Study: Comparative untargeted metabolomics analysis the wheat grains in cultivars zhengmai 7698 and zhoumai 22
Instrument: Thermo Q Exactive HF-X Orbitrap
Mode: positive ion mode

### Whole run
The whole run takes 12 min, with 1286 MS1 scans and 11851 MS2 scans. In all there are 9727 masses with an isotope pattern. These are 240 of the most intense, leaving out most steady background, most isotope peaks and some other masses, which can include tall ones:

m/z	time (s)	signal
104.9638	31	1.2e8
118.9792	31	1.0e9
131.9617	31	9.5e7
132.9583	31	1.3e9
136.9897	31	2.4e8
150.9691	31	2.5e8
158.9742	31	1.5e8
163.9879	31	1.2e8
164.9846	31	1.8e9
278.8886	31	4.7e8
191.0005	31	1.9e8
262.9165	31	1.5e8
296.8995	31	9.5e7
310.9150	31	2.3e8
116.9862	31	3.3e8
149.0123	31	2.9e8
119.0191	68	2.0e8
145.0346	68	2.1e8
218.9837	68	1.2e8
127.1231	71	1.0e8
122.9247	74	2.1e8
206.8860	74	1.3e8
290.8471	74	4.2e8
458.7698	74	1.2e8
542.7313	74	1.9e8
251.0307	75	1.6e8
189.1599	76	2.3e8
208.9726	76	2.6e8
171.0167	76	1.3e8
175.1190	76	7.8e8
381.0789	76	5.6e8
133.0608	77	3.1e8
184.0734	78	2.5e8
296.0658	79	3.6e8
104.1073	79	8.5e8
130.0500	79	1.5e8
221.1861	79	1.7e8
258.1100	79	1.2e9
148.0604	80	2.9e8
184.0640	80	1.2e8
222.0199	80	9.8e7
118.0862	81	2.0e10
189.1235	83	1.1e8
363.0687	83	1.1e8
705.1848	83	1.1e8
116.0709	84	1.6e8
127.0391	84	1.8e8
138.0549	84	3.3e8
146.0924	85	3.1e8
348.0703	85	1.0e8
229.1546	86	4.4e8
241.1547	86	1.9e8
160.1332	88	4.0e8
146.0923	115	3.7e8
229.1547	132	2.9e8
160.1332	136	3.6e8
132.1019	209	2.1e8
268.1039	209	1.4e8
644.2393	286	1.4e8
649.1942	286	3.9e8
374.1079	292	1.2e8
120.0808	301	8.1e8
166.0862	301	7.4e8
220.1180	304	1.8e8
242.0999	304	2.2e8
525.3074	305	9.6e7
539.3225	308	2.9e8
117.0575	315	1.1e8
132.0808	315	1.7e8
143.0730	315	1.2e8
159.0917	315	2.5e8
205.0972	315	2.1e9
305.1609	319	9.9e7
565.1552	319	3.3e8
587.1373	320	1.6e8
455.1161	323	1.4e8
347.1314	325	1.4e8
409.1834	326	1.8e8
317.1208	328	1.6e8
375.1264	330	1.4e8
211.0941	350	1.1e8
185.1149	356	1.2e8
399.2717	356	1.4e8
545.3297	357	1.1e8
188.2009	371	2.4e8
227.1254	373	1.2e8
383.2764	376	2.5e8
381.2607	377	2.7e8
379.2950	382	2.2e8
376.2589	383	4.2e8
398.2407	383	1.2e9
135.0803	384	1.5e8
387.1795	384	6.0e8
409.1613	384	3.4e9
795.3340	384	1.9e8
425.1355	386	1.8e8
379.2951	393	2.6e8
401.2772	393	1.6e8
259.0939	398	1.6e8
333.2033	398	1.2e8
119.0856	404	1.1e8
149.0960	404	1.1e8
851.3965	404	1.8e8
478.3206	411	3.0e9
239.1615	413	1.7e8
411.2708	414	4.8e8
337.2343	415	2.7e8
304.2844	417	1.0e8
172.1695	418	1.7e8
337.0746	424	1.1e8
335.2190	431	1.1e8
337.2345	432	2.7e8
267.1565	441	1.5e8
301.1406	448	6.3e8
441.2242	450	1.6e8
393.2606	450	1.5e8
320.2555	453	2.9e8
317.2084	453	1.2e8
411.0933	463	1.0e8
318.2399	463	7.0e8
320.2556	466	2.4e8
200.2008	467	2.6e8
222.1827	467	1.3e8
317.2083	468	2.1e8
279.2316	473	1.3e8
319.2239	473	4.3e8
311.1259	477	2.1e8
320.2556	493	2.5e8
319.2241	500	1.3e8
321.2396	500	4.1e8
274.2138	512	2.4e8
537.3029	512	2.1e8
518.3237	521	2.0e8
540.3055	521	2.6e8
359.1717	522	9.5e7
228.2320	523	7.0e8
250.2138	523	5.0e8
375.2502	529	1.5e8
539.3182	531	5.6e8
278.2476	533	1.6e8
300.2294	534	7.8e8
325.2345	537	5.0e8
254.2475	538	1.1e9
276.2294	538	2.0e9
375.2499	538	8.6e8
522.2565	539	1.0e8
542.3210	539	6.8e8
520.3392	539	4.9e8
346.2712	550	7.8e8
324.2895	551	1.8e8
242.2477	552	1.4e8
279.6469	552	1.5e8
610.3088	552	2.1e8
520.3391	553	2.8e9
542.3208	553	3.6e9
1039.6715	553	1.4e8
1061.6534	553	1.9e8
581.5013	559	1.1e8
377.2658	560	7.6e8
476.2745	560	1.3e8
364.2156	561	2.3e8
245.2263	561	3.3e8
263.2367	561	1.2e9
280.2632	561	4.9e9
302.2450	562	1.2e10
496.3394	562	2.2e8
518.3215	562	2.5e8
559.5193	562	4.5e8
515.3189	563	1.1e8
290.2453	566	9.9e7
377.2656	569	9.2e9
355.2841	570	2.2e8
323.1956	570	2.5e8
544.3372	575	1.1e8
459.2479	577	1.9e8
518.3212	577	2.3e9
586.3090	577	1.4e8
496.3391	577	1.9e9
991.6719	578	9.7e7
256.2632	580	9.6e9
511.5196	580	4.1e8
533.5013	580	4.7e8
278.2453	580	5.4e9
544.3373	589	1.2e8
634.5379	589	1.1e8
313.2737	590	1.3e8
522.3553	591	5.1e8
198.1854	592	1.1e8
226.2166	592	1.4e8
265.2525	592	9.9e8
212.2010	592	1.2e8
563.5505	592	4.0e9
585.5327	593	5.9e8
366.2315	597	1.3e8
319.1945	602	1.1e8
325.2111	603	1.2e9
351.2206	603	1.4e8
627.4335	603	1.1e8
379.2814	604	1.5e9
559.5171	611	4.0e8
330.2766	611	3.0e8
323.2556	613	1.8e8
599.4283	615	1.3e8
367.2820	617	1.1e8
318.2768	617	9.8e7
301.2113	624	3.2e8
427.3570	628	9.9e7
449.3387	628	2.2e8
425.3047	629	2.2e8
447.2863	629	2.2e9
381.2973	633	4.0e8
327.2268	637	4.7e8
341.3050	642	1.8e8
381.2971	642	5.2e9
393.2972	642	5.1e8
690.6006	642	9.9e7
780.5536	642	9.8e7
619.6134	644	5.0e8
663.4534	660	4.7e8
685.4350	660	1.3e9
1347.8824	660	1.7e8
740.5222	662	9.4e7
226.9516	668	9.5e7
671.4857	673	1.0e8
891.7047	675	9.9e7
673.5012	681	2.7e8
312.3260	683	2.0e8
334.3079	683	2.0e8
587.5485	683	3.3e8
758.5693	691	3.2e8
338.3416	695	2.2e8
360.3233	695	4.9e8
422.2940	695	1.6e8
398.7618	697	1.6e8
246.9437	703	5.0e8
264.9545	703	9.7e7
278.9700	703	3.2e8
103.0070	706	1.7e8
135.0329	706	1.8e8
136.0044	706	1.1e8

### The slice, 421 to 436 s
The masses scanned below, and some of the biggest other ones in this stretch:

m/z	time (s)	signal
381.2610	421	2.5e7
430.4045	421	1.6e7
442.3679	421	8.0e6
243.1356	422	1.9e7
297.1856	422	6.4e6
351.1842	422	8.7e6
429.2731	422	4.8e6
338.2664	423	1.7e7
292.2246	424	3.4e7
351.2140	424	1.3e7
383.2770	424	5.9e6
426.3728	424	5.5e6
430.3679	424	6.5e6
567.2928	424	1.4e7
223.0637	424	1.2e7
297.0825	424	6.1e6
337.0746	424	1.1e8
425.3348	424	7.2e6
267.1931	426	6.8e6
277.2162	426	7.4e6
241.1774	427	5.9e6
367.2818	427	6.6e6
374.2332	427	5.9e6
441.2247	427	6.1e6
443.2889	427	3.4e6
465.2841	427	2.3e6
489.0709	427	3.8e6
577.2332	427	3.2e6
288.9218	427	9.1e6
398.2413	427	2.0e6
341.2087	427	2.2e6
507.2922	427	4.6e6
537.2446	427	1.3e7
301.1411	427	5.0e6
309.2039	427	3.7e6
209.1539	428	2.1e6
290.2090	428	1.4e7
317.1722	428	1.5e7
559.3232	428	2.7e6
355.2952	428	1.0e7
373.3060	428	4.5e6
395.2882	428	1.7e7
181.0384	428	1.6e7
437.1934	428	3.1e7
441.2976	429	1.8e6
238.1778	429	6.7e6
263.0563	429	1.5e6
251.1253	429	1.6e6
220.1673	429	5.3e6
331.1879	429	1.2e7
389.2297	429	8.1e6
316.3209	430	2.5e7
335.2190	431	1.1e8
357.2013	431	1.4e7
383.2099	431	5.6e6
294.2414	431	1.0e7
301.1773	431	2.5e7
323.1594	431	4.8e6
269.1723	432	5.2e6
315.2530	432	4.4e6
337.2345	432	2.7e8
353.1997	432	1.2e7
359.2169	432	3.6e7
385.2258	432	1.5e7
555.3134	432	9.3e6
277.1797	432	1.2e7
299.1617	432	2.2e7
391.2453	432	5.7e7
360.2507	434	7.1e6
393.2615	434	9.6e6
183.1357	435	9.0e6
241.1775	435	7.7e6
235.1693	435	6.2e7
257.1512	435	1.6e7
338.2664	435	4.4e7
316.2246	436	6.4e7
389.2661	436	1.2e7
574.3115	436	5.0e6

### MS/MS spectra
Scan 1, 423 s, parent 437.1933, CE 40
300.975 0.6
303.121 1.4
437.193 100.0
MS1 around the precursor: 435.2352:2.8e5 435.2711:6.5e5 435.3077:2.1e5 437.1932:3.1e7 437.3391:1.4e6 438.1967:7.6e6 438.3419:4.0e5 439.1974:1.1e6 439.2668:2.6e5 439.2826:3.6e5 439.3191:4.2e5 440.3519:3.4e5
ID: Composition C24H30NaO6+; not identified further. This scan alone may not settle the call.
Ranked candidates for C24H30O6 [M+Na]+: Eplerenone, COC(=O)C1CC2=CC(=O)CCC2(C)C23OC2CC2(C)C(CCC24CCC(=O)O4)C13: 24%; CCc1ccc(C2OC3COC(c4ccc(CC)cc4)OC3C(C(O)CO)O2)cc1: 3%; Dimethyldibenzylidene sorbitol, Cc1ccc(C2OC3COC(c4ccc(C)c(C)c4)OC3C(C(O)CO)O2)cc1C: 3%; something else: 70%
Peak formulas, by exact mass: m/z 437.193 C24H30NaO6+ precursor; m/z 303.121 C15H20NaO5+

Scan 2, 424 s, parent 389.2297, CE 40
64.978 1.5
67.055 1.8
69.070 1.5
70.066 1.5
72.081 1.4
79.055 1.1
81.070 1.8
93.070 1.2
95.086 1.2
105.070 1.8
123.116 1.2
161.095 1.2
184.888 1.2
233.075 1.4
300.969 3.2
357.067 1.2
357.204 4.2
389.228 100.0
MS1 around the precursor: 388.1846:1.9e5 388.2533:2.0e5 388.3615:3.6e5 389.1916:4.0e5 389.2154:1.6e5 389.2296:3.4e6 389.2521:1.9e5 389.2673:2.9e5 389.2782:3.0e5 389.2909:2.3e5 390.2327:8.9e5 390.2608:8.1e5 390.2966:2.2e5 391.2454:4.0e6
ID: Neutral losses: CH4O to 357.204. Low-mass fragments fit 105.070 C8H9+, 95.086 C7H11+, 93.070 C7H9+, 81.070 C6H9+, 79.055 C6H7+, 72.081 C4H10N+, 70.066 C4H8N+, 69.070 C5H9+, 67.055 C5H7+. Often a marker: 70.066 (proline immonium); isomers are possible. No formula scored well. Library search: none.

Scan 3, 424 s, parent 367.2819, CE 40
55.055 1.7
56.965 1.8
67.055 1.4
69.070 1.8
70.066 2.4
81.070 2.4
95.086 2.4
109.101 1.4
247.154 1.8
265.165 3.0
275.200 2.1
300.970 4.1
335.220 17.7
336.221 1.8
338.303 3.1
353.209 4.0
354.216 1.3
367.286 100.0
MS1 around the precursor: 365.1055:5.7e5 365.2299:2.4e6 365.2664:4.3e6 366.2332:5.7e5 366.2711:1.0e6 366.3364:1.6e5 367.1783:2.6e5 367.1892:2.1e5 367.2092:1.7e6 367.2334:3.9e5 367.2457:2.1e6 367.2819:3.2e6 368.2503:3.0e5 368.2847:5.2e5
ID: Low-mass fragments fit 109.101 C8H13+, 95.086 C7H11+, 81.070 C6H9+, 70.066 C4H8N+, 69.070 C5H9+, 67.055 C5H7+, 55.055 C4H7+. No formula scored well. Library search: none. The spectrum may be mixed.

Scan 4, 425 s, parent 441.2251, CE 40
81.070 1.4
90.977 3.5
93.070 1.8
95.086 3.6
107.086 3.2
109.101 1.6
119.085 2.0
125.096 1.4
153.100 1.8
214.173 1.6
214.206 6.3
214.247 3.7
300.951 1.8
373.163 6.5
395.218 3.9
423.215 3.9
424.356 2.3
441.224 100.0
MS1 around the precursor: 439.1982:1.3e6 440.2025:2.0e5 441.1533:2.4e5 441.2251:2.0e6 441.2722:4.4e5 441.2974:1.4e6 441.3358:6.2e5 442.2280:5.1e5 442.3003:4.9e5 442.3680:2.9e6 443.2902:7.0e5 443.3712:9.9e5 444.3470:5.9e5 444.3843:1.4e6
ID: Best ion formula, uncertain: C24H34NaO6+. The spectrum may be mixed.

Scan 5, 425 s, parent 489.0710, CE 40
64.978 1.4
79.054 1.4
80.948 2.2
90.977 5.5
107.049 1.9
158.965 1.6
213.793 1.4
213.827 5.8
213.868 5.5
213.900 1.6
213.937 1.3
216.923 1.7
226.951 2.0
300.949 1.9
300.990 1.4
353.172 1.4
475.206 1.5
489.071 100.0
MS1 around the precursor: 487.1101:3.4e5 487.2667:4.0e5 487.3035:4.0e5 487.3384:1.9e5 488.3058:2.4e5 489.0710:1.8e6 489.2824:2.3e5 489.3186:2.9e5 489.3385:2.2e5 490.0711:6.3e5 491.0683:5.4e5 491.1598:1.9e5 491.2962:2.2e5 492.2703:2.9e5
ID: Likely inorganic or metal-containing ion.

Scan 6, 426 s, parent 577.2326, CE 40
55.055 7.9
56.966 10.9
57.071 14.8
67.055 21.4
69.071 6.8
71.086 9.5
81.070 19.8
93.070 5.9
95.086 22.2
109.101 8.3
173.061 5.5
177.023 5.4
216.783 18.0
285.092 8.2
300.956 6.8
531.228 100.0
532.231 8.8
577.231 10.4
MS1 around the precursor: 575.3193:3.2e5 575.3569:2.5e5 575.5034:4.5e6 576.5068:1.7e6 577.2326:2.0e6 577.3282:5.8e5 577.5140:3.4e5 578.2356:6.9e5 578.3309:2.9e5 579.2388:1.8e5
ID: Neutral losses: CH2O2 to 531.228. Low-mass fragments fit 109.101 C8H13+, 95.086 C7H11+, 93.070 C7H9+, 81.070 C6H9+, 71.086 C5H11+, 69.071 C5H9+, 67.055 C5H7+, 57.071 C4H9+, 55.055 C4H7+. Formula candidates: C35H33N2O6+, score 0.46. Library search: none. The spectrum may be mixed.

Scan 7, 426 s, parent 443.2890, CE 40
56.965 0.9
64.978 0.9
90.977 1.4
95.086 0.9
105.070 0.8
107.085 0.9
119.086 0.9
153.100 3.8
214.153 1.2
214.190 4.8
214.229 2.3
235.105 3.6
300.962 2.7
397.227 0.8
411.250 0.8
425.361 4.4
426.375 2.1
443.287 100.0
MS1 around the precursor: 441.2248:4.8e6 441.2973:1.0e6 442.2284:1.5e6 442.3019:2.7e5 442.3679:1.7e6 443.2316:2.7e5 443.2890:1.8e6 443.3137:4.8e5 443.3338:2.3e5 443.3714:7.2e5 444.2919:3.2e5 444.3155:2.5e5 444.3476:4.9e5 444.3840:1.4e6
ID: Low-mass fragments fit 119.086 C9H11+, 107.085 C8H11+, 105.070 C8H9+, 95.086 C7H11+. No formula scored well. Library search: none.

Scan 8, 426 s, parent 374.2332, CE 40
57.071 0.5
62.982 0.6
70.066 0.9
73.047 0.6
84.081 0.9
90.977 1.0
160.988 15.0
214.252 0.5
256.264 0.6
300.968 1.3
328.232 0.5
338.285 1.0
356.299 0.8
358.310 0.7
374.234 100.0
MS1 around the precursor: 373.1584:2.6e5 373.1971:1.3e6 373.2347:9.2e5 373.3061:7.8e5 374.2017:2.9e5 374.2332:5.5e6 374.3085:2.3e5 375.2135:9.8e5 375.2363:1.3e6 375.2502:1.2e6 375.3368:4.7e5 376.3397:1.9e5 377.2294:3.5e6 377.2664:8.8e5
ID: [M+Na]+ of C17H37NO4S; probably dodecyl-(2-hydroxy-3-sulfopropyl)-dimethylazanium, CCCCCCCCCCCC[N+](C)(C)CC(O)CS(=O)(=O)[O-] or a near isomer.
Peak formulas, by exact mass: m/z 374.234 C17H37NNaO4S+ precursor; m/z 256.264 C16H34NO+; m/z 160.988 C3H6NaO4S+; m/z 84.081 C5H10N+; m/z 70.066 C4H8N+

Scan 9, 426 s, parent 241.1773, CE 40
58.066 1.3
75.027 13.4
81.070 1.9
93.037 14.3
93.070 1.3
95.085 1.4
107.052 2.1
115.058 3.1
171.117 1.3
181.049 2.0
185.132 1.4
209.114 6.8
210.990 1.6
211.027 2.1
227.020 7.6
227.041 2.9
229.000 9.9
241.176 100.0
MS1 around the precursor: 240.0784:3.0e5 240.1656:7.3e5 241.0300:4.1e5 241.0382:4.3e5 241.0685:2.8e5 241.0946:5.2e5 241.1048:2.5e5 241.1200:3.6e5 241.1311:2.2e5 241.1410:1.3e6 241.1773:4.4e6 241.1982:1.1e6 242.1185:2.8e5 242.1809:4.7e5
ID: No formula scored well. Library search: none. The spectrum may be mixed.

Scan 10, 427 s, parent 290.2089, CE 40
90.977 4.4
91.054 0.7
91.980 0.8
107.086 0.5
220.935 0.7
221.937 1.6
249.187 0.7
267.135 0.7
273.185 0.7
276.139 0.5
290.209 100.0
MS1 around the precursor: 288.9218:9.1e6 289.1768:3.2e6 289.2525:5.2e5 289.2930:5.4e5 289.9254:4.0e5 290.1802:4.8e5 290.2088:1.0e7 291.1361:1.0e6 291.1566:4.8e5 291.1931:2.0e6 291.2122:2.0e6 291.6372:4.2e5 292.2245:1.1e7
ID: Low-mass fragments fit 107.086 C8H11+. No formula scored well. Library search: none.

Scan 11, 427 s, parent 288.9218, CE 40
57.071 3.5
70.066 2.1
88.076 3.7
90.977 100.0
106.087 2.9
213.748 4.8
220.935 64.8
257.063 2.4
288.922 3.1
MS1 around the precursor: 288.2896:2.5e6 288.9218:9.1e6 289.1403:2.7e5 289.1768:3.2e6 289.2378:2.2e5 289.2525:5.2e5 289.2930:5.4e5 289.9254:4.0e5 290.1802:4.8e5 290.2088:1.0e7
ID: Likely inorganic or metal-containing ion.

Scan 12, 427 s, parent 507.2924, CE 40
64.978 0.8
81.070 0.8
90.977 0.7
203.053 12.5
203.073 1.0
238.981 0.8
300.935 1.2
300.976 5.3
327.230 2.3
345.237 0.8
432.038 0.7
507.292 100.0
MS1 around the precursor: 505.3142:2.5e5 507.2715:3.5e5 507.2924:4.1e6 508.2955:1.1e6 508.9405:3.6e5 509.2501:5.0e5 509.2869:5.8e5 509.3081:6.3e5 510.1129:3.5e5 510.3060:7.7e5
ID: Ion C26H44NaO8+, likely [M+Na]+ of C26H44O8; structure open. Likely class: Prenol lipids.
Peak formulas, by exact mass: m/z 507.292 C26H44NaO8+ precursor; m/z 327.230 C20H32NaO2+; m/z 238.981 C7H4NaO8+; m/z 203.053 C6H12NaO6+; m/z 81.070 C6H9+

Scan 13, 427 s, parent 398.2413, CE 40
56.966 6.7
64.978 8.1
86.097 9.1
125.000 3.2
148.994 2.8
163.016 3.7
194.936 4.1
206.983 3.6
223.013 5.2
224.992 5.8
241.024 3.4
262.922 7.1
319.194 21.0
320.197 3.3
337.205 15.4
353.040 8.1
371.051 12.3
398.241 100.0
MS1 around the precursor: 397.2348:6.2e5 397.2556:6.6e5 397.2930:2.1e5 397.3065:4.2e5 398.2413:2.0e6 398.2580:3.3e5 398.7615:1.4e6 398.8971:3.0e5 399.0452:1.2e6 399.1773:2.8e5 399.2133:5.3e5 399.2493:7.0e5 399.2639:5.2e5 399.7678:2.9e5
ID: Low-mass fragments fit 86.097 C5H12N+. No formula scored well. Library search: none. The spectrum may be mixed.

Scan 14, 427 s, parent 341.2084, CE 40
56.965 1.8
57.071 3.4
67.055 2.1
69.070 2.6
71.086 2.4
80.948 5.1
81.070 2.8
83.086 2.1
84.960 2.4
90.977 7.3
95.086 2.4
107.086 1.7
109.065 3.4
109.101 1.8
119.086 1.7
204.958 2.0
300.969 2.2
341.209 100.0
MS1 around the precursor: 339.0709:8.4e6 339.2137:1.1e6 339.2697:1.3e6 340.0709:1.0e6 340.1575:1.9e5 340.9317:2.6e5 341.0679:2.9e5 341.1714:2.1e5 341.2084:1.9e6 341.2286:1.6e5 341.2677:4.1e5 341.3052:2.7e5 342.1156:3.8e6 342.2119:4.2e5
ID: Best ion formula, uncertain: C20H30NaO3+.
Peak formulas, by exact mass: m/z 341.209 C20H30NaO3+ precursor; m/z 119.086 C9H11+; m/z 109.101 C8H13+; m/z 109.065 C7H9O+; m/z 107.086 C8H11+; m/z 95.086 C7H11+; m/z 83.086 C6H11+; m/z 81.070 C6H9+; m/z 71.086 C5H11+; m/z 69.070 C5H9+; m/z 67.055 C5H7+; m/z 57.071 C4H9+

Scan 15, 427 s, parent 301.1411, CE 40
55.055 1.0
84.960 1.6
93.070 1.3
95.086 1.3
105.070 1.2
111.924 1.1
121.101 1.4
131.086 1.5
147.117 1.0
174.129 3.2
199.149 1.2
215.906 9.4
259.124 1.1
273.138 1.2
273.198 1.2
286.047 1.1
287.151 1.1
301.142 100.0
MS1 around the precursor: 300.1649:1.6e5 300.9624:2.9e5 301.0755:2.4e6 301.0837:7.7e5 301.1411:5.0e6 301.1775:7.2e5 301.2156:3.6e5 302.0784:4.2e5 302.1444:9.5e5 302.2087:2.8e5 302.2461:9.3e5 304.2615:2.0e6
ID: Best ion formula, uncertain: C16H22NaO4+. This scan alone may not settle the call.

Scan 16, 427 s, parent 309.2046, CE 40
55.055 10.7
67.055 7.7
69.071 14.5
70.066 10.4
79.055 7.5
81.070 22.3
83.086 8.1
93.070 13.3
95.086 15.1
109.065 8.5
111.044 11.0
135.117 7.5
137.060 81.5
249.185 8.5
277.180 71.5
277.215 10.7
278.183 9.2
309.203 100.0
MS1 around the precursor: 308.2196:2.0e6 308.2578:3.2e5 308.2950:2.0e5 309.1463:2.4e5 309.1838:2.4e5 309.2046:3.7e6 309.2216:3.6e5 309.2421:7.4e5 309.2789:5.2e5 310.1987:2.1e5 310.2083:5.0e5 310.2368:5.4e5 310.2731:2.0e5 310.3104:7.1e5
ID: Neutral losses: CH4O to 277.180, C2H4O2 to 249.185. Low-mass fragments fit 135.117 C10H15+, 111.044 C6H7O2+, 109.065 C7H9O+, 95.086 C7H11+, 93.070 C7H9+, 83.086 C6H11+, 81.070 C6H9+, 79.055 C6H7+, 70.066 C4H8N+, 69.071 C5H9+, 67.055 C5H7+, 55.055 C4H7+. No formula scored well. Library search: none.

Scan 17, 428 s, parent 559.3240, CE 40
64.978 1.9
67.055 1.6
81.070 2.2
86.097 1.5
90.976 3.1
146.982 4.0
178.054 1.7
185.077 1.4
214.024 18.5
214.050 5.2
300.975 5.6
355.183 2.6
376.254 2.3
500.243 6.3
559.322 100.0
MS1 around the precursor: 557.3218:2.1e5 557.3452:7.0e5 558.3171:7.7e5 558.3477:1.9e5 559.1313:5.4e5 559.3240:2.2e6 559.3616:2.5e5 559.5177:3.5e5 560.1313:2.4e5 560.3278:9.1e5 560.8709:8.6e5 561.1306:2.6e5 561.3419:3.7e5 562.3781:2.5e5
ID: Low-mass fragments fit 86.097 C5H12N+, 81.070 C6H9+, 67.055 C5H7+. No formula scored well. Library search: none.

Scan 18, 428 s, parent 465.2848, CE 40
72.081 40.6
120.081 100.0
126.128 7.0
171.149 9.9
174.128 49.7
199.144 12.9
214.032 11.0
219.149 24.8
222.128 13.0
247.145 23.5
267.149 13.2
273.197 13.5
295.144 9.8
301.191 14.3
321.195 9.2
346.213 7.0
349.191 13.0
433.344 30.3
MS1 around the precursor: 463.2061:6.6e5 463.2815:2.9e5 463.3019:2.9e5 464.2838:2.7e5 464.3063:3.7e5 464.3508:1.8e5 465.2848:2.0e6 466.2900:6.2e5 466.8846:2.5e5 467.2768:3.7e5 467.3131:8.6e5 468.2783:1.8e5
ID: Low-mass fragments fit 174.128 C12H16N+, 126.128 C8H16N+, 120.081 C8H10N+, 72.081 C4H10N+. Often a marker: 120.081 (phenylalanine immonium); isomers are possible. No formula scored well. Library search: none.

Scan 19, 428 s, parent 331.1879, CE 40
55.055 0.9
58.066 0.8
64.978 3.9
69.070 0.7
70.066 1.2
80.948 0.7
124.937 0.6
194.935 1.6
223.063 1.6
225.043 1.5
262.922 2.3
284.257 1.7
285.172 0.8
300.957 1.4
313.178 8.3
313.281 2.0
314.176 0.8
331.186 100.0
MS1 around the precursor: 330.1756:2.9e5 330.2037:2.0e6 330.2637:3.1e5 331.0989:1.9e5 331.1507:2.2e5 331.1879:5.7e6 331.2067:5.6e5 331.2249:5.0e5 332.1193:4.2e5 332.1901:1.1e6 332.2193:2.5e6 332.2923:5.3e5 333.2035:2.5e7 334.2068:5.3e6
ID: Neutral losses: H2O to 313.178. Low-mass fragments fit 70.066 C4H8N+, 69.070 C5H9+, 58.066 C3H8N+, 55.055 C4H7+. No formula scored well. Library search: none.

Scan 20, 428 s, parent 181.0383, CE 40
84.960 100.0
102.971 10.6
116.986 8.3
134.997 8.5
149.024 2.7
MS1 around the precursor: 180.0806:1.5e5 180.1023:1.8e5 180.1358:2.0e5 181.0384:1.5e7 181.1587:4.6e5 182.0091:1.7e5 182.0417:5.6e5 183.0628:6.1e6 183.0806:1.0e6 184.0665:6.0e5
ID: Likely inorganic or metal-containing ion.

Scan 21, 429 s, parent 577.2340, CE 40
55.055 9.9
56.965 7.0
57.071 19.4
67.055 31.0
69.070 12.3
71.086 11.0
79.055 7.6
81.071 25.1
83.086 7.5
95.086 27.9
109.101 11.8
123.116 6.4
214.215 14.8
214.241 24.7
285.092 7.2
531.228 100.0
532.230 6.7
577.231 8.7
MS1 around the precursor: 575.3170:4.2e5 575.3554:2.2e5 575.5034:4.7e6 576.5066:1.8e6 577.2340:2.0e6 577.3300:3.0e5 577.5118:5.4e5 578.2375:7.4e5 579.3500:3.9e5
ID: Formula candidates: C35H33N2O6+, score 0.57. The first would be C35H32N2O6 as [M+H]+. Assuming C35H33N2O6+: peaks explained: 531.228 C34H31N2O4+, 285.092 C20H13O2+, 123.116 C9H15+, 109.101 C8H13+, 95.086 C7H11+, 83.086 C6H11+, 81.071 C6H9+, 79.055 C6H7+, 71.086 C5H11+, 69.070 C5H9+, 67.055 C5H7+, 57.071 C4H9+, 55.055 C4H7+. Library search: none. The spectrum may be mixed.

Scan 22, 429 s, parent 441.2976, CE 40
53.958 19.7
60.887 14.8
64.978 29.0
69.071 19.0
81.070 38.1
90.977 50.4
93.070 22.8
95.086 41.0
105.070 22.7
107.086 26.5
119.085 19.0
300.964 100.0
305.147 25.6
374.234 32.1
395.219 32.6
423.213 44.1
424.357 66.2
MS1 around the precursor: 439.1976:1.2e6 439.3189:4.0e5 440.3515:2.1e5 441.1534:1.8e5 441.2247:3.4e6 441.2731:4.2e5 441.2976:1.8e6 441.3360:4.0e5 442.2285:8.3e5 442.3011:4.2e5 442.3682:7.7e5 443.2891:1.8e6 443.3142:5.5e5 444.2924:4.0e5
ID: Low-mass fragments fit 107.086 C8H11+, 105.070 C8H9+, 95.086 C7H11+, 93.070 C7H9+, 81.070 C6H9+, 69.071 C5H9+. No formula scored well. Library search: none. The spectrum may be mixed.

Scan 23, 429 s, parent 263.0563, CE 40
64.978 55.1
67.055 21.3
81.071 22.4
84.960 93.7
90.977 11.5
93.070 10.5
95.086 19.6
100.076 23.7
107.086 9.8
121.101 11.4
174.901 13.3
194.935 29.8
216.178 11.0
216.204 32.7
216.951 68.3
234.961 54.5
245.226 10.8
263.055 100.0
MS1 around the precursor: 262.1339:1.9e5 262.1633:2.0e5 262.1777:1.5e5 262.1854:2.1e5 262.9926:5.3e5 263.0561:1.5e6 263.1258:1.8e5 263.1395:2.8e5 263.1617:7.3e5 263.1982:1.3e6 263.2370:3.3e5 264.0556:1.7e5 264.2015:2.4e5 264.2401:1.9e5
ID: Low-mass fragments fit 121.101 C9H13+, 107.086 C8H11+, 100.076 C5H10NO+, 93.070 C7H9+, 67.055 C5H7+. No formula scored well. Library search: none. The spectrum may be mixed.

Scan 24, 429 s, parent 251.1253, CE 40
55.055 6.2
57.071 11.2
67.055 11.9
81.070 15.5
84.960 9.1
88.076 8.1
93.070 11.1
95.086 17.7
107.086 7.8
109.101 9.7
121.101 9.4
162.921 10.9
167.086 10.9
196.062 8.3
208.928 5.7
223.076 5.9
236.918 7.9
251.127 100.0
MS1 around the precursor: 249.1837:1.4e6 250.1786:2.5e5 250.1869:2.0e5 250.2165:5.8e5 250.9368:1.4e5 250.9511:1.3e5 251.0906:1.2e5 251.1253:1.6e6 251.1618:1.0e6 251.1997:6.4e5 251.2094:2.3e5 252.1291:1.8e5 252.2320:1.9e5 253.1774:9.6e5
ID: Best ion formula, uncertain: C12H20NaO4+. The spectrum may be mixed.
Peak formulas, by exact mass: m/z 251.127 C12H20NaO4+ precursor; m/z 121.101 C9H13+; m/z 109.101 C8H13+; m/z 107.086 C8H11+; m/z 95.086 C7H11+; m/z 93.070 C7H9+; m/z 81.070 C6H9+; m/z 67.055 C5H7+; m/z 57.071 C4H9+; m/z 55.055 C4H7+

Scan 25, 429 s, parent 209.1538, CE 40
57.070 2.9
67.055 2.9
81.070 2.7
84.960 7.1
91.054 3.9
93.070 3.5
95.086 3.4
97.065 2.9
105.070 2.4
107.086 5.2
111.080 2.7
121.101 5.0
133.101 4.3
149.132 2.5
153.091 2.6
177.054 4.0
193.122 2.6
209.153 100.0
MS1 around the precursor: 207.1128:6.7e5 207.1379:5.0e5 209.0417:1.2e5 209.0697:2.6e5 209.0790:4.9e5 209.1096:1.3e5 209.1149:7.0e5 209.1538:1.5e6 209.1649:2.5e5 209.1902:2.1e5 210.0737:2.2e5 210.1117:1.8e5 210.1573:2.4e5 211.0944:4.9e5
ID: Composition C13H21O2+; not identified further. The spectrum may be mixed.
Peak formulas, by exact mass: m/z 209.153 C13H21O2+ precursor; m/z 193.122 C12H17O2+ (loss of CH4); m/z 153.091 C9H13O2+ (loss of C4H8); m/z 149.132 C11H17+ (loss of C2H4O2); m/z 133.101 C10H13+ (loss of C3H8O2); m/z 121.101 C9H13+ (loss of C4H8O2); m/z 111.080 C7H11O+ (loss of C6H10O); m/z 107.086 C8H11+; m/z 105.070 C8H9+; m/z 97.065 C6H9O+; m/z 95.086 C7H11+; m/z 93.070 C7H9+; m/z 91.054 C7H7+; m/z 81.070 C6H9+; m/z 67.055 C5H7+; m/z 57.070 C4H9+

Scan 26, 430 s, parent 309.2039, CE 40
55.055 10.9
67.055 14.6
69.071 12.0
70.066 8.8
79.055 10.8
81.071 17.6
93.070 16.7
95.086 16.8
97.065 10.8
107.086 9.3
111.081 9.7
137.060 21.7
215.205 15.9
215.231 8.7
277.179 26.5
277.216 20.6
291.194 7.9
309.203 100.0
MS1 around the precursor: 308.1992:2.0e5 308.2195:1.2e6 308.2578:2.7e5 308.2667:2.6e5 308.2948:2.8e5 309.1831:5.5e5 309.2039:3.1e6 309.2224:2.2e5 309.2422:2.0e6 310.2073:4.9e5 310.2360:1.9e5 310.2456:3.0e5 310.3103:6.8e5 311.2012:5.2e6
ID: Neutral losses: CH4O to 277.179. Low-mass fragments fit 111.081 C7H11O+, 107.086 C8H11+, 97.065 C6H9O+, 95.086 C7H11+, 93.070 C7H9+, 81.071 C6H9+, 79.055 C6H7+, 70.066 C4H8N+, 69.071 C5H9+, 67.055 C5H7+, 55.055 C4H7+. Often a marker: 70.066 (proline immonium); isomers are possible. No formula scored well. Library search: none. The spectrum may be mixed.

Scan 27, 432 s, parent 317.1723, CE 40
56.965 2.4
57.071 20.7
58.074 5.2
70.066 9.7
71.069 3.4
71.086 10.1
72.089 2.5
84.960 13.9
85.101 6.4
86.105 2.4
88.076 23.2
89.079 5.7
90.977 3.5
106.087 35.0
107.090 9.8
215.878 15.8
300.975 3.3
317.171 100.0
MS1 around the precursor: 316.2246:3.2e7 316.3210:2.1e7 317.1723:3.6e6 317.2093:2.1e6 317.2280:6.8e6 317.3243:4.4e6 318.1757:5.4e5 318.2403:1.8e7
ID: Low-mass fragments fit 106.087 C4H12NO2+, 88.076 C4H10NO+, 85.101 C6H13+, 71.086 C5H11+, 70.066 C4H8N+, 57.071 C4H9+. Often a marker: 70.066 (proline immonium); isomers are possible. No formula scored well. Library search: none. The spectrum may be mixed.

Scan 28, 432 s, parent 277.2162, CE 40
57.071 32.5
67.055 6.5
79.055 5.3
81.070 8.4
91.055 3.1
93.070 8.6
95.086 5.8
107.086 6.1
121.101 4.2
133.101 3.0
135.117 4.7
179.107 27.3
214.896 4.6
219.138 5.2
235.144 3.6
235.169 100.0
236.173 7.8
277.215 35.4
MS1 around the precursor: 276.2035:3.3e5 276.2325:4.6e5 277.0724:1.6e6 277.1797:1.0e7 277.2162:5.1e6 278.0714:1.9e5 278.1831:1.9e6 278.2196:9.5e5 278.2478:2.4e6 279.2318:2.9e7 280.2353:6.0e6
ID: Composition C18H29O2+; not identified further. Possibly formed in the source.
Peak formulas, by exact mass: m/z 277.215 C18H29O2+ precursor; m/z 235.169 C15H23O2+ (loss of C3H6); m/z 219.138 C14H19O2+ (loss of C4H10); m/z 179.107 C11H15O2+ (loss of C7H14); m/z 135.117 C10H15+; m/z 121.101 C9H13+; m/z 107.086 C8H11+; m/z 95.086 C7H11+; m/z 93.070 C7H9+; m/z 81.070 C6H9+; m/z 79.055 C6H7+; m/z 67.055 C5H7+; m/z 57.071 C4H9+

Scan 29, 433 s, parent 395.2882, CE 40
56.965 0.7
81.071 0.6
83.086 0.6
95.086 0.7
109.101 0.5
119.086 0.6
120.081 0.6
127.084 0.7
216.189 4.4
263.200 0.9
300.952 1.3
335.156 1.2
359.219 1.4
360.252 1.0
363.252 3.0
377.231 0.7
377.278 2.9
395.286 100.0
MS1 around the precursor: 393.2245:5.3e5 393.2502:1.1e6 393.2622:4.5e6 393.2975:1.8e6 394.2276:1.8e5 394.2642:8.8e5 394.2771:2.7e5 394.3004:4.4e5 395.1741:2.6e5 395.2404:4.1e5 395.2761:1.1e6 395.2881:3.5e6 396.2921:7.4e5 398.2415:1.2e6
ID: Neutral losses: H2O to 377.278, H2O + NH3 to 360.252. Low-mass fragments fit 120.081 C8H10N+, 119.086 C9H11+, 109.101 C8H13+, 95.086 C7H11+, 83.086 C6H11+, 81.071 C6H9+. No formula scored well. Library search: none.

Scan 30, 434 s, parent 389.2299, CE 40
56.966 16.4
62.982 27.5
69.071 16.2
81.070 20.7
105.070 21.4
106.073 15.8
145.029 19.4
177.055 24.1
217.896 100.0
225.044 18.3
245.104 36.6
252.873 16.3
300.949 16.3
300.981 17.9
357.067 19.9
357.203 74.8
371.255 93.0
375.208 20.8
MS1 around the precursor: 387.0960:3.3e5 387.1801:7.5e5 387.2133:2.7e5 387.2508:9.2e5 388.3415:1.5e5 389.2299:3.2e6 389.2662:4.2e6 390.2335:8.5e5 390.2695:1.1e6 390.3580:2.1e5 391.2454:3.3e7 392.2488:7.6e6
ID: Best ion formula, uncertain: C21H34NaO5+. This spectrum alone may not be enough to confirm it. The spectrum may be mixed.

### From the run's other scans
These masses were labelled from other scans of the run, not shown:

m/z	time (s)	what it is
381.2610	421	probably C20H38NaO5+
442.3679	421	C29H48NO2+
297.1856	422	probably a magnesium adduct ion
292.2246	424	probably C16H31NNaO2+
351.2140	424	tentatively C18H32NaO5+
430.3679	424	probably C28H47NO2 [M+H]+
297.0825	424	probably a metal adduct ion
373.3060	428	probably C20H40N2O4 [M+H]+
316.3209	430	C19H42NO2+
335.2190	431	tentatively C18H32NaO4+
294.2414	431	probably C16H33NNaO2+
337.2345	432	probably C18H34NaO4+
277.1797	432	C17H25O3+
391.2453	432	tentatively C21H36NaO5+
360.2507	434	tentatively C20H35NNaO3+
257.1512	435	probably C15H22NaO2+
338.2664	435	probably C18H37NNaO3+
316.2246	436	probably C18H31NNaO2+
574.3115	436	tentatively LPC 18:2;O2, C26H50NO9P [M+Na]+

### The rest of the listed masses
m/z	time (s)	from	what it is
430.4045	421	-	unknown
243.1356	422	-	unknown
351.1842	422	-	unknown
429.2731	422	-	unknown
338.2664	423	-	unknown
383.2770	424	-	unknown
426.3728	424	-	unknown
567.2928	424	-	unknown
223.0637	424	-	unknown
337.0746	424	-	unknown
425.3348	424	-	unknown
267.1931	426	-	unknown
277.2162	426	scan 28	C18H29O2+
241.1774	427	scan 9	unknown
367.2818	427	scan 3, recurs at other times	unknown (perhaps background, or a peak's tail)
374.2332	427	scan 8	likely dodecyl-(2-hydroxy-3-sulfopropyl)-dimethylazanium or an isomer, C17H37NO4S [M+Na]+, usually a lab contaminant
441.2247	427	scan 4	tentatively C24H34NaO6+ (the spectrum may be mixed)
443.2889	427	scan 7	unknown
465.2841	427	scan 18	unknown
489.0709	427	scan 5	probably an inorganic or metal-containing ion
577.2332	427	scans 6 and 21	unknown
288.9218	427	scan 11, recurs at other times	probably an inorganic or metal-containing ion (perhaps background, or a peak's tail)
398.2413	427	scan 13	unknown
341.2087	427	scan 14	tentatively C20H30NaO3+
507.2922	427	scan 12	probably C26H44O8 [M+Na]+
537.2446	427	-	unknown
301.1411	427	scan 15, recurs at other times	tentatively C16H22NaO4+ (perhaps background, or a peak's tail)
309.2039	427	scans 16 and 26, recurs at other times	unknown (perhaps background, or a peak's tail)
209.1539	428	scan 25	C13H21O2+ (the spectrum may be mixed)
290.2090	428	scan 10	unknown
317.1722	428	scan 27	unknown
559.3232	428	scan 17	unknown
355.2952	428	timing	probably [M+H-H2O]+ of the molecule that gives 373.3060 (C20H40N2O4)
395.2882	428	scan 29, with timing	probably [M+Na]+ of the molecule that gives 373.3060 (C20H40N2O4)
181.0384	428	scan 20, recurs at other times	probably an inorganic or metal-containing ion (perhaps background, or a peak's tail)
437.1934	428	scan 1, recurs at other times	probably C24H30NaO6+ (perhaps background, or a peak's tail)
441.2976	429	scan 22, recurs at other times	unknown (perhaps background, or a peak's tail)
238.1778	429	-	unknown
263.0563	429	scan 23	unknown
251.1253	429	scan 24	tentatively C12H20NaO4+ (the spectrum may be mixed)
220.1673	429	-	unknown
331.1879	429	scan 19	unknown
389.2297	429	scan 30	tentatively C21H34NaO5+ (the spectrum may be mixed)
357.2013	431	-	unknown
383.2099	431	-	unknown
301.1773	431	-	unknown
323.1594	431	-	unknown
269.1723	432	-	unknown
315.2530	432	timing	probably [M+H]+ of the molecule that gives 337.2345 (C18H34O4)
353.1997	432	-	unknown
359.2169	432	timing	probably [M+2Na-H]+ of the molecule that gives 337.2345 (C18H34O4)
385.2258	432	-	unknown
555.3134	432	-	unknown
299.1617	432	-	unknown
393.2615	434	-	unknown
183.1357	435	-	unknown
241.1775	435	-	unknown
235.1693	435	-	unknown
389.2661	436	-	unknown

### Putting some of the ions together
- At 428 s, 3 masses probably come from one molecule, C20H40N2O4: 373.3060 [M+H]+, 395.2882 [M+Na]+ and 355.2952 [M+H-H2O]+.
- At 432 s, 3 masses probably come from one molecule, C18H34O4: 337.2345 [M+Na]+, 315.2530 [M+H]+ and 359.2169 [M+2Na-H]+.